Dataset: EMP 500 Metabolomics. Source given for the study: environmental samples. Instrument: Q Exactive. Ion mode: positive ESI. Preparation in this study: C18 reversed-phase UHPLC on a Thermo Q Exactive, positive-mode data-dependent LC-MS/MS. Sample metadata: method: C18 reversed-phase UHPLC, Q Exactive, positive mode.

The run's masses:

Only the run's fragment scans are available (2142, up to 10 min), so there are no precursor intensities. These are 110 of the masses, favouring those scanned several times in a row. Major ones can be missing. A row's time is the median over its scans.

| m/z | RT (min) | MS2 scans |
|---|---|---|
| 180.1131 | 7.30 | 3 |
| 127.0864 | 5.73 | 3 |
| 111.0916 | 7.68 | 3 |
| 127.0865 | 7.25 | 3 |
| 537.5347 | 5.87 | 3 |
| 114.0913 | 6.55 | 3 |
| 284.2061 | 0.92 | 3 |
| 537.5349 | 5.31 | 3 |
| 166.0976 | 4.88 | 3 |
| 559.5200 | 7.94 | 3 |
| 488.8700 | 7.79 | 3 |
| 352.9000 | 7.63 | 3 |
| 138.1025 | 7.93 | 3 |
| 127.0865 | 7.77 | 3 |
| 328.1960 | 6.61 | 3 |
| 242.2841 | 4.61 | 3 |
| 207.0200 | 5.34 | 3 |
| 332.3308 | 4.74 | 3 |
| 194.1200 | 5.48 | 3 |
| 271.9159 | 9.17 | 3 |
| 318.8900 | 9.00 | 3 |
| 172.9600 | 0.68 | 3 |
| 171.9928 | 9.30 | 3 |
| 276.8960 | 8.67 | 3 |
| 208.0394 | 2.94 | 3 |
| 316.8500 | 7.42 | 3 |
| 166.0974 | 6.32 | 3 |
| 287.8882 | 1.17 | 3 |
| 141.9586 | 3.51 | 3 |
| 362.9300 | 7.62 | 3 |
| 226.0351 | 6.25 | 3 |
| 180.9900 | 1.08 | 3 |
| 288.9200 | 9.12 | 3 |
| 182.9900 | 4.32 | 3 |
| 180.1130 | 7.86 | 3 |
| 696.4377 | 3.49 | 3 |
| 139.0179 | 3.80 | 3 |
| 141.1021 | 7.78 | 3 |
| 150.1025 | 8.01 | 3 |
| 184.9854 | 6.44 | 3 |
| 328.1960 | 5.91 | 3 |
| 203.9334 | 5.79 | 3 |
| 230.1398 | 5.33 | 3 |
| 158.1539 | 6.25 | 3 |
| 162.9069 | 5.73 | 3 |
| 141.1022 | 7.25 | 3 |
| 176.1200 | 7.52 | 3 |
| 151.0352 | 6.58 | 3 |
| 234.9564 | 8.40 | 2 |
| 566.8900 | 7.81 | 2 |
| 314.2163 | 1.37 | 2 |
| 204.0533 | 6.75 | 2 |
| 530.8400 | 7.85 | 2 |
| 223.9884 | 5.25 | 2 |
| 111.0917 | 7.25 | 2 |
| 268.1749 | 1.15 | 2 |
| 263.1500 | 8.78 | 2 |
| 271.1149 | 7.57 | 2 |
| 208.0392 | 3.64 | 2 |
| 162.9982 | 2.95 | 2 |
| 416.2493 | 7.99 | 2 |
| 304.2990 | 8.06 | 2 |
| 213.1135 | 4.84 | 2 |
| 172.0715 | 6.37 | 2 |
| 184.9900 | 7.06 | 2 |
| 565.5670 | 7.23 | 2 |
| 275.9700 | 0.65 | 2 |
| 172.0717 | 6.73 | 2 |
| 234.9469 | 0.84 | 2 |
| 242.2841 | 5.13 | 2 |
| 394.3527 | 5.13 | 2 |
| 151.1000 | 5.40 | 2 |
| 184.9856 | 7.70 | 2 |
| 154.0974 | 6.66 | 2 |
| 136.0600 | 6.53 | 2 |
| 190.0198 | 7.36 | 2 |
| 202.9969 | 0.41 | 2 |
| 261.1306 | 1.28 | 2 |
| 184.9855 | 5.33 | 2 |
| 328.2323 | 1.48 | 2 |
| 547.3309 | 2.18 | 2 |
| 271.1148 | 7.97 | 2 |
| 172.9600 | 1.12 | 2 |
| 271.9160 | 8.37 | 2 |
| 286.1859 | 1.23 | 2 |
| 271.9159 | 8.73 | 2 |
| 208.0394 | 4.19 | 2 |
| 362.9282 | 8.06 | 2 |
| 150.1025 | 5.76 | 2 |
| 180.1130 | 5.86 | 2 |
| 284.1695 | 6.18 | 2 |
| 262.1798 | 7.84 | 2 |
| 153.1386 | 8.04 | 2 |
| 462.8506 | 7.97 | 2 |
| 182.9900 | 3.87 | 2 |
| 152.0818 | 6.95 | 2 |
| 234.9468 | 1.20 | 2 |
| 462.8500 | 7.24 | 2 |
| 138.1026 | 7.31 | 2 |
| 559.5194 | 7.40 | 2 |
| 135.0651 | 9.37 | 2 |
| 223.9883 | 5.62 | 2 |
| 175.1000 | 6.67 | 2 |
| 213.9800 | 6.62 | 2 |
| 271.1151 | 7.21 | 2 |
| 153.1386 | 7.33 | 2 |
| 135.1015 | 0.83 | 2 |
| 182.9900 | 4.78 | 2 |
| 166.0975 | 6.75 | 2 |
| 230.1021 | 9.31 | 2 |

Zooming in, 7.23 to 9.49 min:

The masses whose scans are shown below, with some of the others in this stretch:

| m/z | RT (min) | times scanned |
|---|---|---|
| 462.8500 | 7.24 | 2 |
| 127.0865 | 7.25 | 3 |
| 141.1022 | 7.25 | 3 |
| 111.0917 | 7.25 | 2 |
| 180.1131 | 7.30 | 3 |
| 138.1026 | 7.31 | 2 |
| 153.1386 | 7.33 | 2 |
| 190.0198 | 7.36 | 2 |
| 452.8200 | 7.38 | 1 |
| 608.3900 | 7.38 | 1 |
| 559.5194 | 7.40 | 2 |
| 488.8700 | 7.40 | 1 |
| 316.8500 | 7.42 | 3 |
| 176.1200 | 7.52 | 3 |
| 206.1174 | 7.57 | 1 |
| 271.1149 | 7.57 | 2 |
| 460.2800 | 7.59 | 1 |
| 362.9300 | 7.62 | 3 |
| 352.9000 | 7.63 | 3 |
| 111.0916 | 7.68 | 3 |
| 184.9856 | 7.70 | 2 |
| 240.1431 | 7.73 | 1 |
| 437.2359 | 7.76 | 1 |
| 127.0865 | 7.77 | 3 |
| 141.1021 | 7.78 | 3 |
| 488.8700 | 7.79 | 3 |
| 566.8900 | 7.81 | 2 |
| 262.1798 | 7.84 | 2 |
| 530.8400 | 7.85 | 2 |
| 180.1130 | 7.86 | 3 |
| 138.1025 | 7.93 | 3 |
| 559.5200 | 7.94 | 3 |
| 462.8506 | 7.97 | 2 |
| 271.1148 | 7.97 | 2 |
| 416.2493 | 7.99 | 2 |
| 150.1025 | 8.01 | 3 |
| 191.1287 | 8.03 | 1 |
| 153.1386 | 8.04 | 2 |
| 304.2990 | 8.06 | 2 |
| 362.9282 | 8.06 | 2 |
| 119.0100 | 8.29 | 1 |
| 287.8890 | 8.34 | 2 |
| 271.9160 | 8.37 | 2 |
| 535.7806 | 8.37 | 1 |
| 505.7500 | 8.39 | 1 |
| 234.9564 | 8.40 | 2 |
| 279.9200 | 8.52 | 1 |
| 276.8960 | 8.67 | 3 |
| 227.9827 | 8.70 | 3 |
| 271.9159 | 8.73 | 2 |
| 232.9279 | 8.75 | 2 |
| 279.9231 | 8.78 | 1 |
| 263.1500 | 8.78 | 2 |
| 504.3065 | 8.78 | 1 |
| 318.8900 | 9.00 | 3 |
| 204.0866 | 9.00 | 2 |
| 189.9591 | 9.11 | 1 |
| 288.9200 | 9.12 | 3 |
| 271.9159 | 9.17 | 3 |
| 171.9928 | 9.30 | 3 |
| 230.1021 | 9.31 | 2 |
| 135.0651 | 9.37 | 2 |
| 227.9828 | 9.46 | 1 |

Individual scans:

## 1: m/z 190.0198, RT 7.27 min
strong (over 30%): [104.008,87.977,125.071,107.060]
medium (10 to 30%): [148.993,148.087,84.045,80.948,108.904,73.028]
Unassigned.

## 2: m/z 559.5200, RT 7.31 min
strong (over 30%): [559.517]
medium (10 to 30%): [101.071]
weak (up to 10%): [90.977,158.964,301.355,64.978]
Reads as inorganic or metal-containing ion. Confidence 0.80.

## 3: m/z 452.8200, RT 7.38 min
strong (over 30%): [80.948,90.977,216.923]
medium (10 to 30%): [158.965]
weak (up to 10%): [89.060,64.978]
Reads as inorganic or metal-containing ion. Confidence 0.80.

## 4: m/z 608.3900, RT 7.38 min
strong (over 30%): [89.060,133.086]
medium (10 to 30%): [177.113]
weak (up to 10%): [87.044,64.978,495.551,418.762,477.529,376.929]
Small ions: 89.060 C4H9O2+, 87.044 C4H7O2+. Possible markers: 89.060 (polyethylene glycol unit). Tentative formulas, best first: C32H54N3O8+ 0.31; C30H59NO9P+ 0.12.

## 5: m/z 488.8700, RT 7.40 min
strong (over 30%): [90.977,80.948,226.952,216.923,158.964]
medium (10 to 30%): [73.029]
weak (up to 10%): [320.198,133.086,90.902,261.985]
Reads as inorganic or metal-containing ion. Confidence 0.80.

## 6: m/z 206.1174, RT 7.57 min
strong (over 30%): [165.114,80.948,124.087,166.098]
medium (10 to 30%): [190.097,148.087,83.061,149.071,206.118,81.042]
Tentative composition C12H16NO2+. May be an in-source fragment.

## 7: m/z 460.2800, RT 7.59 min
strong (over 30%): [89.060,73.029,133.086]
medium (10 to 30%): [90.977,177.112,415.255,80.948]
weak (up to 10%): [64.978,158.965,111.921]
Small ions: 89.060 C4H9O2+, 73.029 C3H5O2+. Possible markers: 89.060 (polyethylene glycol unit). Tentative formulas, best first: C21H44NNaO6P+ 0.45; C25H38N3O5+ 0.44.

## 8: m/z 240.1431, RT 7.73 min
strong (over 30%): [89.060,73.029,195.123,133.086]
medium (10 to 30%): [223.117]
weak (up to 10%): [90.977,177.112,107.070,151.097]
Likely 2-[2-[2-(2-hydroxyethoxy)ethoxy]ethoxy]ethyl formate, O=COCCOCCOCCOCCO (C9H18O6, [M+NH4]+). Confidence 0.74.
Peaks:
73.029 = C3H5O2+
89.060 = C4H9O2+ from *CCOCCO
107.070 = C4H11O3+
151.097 = C6H15O4+ (loss of C3H7NO2)
177.112 = C8H17O4+ from *CCOCCOCCOCCO
195.123 = C8H19O5+ (loss of CH3NO)
223.117 = C9H19O6+ (loss of NH3)
Ranked candidates for C9H18O6 [M+NH4]+:
74% 2-[2-[2-(2-hydroxyethoxy)ethoxy]ethoxy]ethyl formate, O=COCCOCCOCCOCCO
26% not listed

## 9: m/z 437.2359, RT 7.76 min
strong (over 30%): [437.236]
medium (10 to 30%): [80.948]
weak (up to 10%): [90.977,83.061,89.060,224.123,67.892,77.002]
Ion formula C18H38NaO10+; adduct and structure open. Another ion of the same compound would help confirm this.

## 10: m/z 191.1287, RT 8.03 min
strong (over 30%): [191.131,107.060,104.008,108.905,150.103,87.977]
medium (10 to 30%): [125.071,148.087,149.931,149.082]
Ion formula C10H15N4+; adduct and structure open. Another ion of the same compound would help confirm this.

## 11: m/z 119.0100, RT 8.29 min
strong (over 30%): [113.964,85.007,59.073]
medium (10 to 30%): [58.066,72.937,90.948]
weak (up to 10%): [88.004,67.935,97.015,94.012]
Unassigned.

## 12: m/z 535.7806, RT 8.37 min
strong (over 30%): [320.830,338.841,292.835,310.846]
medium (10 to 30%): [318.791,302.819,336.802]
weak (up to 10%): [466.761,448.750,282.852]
Reads as inorganic or metal-containing ion. Confidence 0.80.

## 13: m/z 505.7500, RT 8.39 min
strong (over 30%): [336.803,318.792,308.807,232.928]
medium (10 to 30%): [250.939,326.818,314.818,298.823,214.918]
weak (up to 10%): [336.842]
Reads as inorganic or metal-containing ion. Confidence 0.80.

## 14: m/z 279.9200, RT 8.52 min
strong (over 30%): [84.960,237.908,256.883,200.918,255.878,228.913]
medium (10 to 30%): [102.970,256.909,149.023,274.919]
Reads as inorganic or metal-containing ion. Confidence 0.65.

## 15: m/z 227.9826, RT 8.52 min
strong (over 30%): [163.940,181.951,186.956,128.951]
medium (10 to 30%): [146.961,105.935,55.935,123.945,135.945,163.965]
Reads as inorganic or metal-containing ion. Confidence 0.80.

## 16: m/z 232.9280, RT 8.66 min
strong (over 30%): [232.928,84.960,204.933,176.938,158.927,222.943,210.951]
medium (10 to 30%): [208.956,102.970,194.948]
Reads as inorganic or metal-containing ion. Confidence 0.80.

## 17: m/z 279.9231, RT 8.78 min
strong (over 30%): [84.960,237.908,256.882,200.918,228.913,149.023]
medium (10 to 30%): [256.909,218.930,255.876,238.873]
Reads as inorganic or metal-containing ion. Confidence 0.80.

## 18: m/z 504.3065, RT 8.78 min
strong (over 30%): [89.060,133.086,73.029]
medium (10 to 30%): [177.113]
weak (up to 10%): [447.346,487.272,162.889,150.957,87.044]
Small ions: 89.060 C4H9O2+, 87.044 C4H7O2+, 73.029 C3H5O2+. Possible markers: 89.060 (polyethylene glycol unit). Tentative formulas, best first: C23H48NNaO7P+ 0.41; C27H42N3O6+ 0.13; C25H47NO7P+ 0.09.

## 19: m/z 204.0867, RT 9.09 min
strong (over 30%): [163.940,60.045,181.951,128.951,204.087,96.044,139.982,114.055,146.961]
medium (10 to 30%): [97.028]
Ion formula C8H14NO5+; adduct and structure open. This scan alone may not settle the call. Some main peaks are unassigned, so the spectrum may be mixed.

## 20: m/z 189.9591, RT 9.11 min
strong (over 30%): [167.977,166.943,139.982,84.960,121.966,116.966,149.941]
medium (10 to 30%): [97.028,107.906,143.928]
Reads as inorganic or metal-containing ion. Confidence 0.80.

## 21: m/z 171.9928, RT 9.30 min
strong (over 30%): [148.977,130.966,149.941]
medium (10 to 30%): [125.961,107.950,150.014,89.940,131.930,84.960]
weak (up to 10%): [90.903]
Reads as inorganic or metal-containing ion. Confidence 0.80.

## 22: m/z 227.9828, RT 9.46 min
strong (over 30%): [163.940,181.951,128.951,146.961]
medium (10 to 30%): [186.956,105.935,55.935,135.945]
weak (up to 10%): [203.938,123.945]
Reads as inorganic or metal-containing ion. Confidence 0.80.

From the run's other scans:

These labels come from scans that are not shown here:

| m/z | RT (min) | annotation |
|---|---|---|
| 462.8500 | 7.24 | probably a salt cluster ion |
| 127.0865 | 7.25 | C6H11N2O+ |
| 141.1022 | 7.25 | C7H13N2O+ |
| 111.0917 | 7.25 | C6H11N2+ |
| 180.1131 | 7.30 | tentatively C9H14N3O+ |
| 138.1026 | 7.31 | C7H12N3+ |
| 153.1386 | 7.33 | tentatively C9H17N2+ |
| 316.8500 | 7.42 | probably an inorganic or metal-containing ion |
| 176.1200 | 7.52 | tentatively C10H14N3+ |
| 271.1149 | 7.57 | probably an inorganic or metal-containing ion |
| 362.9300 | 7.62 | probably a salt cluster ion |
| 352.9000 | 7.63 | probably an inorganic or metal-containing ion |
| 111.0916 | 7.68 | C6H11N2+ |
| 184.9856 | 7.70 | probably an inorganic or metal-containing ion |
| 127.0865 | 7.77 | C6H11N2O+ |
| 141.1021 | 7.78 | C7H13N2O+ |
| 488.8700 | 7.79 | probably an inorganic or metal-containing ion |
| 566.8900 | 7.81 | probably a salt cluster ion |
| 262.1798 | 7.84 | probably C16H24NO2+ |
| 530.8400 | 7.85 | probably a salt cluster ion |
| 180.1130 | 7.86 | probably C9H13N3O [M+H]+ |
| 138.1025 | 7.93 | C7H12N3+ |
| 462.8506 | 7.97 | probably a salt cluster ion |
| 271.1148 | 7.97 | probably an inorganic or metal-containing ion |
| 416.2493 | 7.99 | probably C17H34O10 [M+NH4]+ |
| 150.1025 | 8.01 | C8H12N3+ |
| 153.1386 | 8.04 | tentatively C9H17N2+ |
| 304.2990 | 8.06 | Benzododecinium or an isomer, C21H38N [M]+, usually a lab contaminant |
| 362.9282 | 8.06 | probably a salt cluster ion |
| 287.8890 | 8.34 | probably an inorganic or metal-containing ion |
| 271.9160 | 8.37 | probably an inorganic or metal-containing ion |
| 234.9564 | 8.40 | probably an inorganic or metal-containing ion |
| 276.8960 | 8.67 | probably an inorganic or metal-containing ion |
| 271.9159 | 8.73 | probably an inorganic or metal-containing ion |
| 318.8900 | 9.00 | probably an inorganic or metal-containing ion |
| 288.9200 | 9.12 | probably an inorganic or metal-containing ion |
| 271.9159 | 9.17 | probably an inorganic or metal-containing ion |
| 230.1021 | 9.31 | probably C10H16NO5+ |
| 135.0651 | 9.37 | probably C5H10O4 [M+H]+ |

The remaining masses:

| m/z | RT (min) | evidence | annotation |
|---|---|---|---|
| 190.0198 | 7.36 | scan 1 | unlabelled |
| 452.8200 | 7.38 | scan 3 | probably an inorganic or metal-containing ion |
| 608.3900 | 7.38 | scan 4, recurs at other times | unlabelled (perhaps background, or a peak's tail) |
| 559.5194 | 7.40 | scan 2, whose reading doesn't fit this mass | unlabelled |
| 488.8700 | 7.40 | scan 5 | probably an inorganic or metal-containing ion |
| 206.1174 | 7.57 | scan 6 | tentatively C12H16NO2+ |
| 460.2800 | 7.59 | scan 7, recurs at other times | unlabelled (perhaps background, or a peak's tail) |
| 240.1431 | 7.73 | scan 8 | likely 2-[2-[2-(2-hydroxyethoxy)ethoxy]ethoxy]ethyl formate, C9H18O6 [M+NH4]+, usually a lab contaminant |
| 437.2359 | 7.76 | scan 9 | probably C18H38NaO10+ |
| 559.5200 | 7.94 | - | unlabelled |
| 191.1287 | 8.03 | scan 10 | probably C10H15N4+ |
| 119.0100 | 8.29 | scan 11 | unlabelled |
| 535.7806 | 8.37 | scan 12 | probably an inorganic or metal-containing ion |
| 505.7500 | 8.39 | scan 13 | probably an inorganic or metal-containing ion |
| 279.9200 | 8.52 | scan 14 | probably an inorganic or metal-containing ion |
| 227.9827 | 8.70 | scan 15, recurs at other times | probably an inorganic or metal-containing ion (perhaps background, or a peak's tail) |
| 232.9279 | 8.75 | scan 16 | probably an inorganic or metal-containing ion |
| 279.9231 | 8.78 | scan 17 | probably an inorganic or metal-containing ion |
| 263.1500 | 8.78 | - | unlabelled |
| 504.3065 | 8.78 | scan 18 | unlabelled |
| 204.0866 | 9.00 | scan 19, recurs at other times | probably C8H14NO5+ (the spectrum may be mixed) (perhaps background, or a peak's tail) |
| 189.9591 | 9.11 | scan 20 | probably an inorganic or metal-containing ion |
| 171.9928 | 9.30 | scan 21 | probably an inorganic or metal-containing ion |
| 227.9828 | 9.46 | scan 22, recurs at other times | probably an inorganic or metal-containing ion (perhaps background, or a peak's tail) |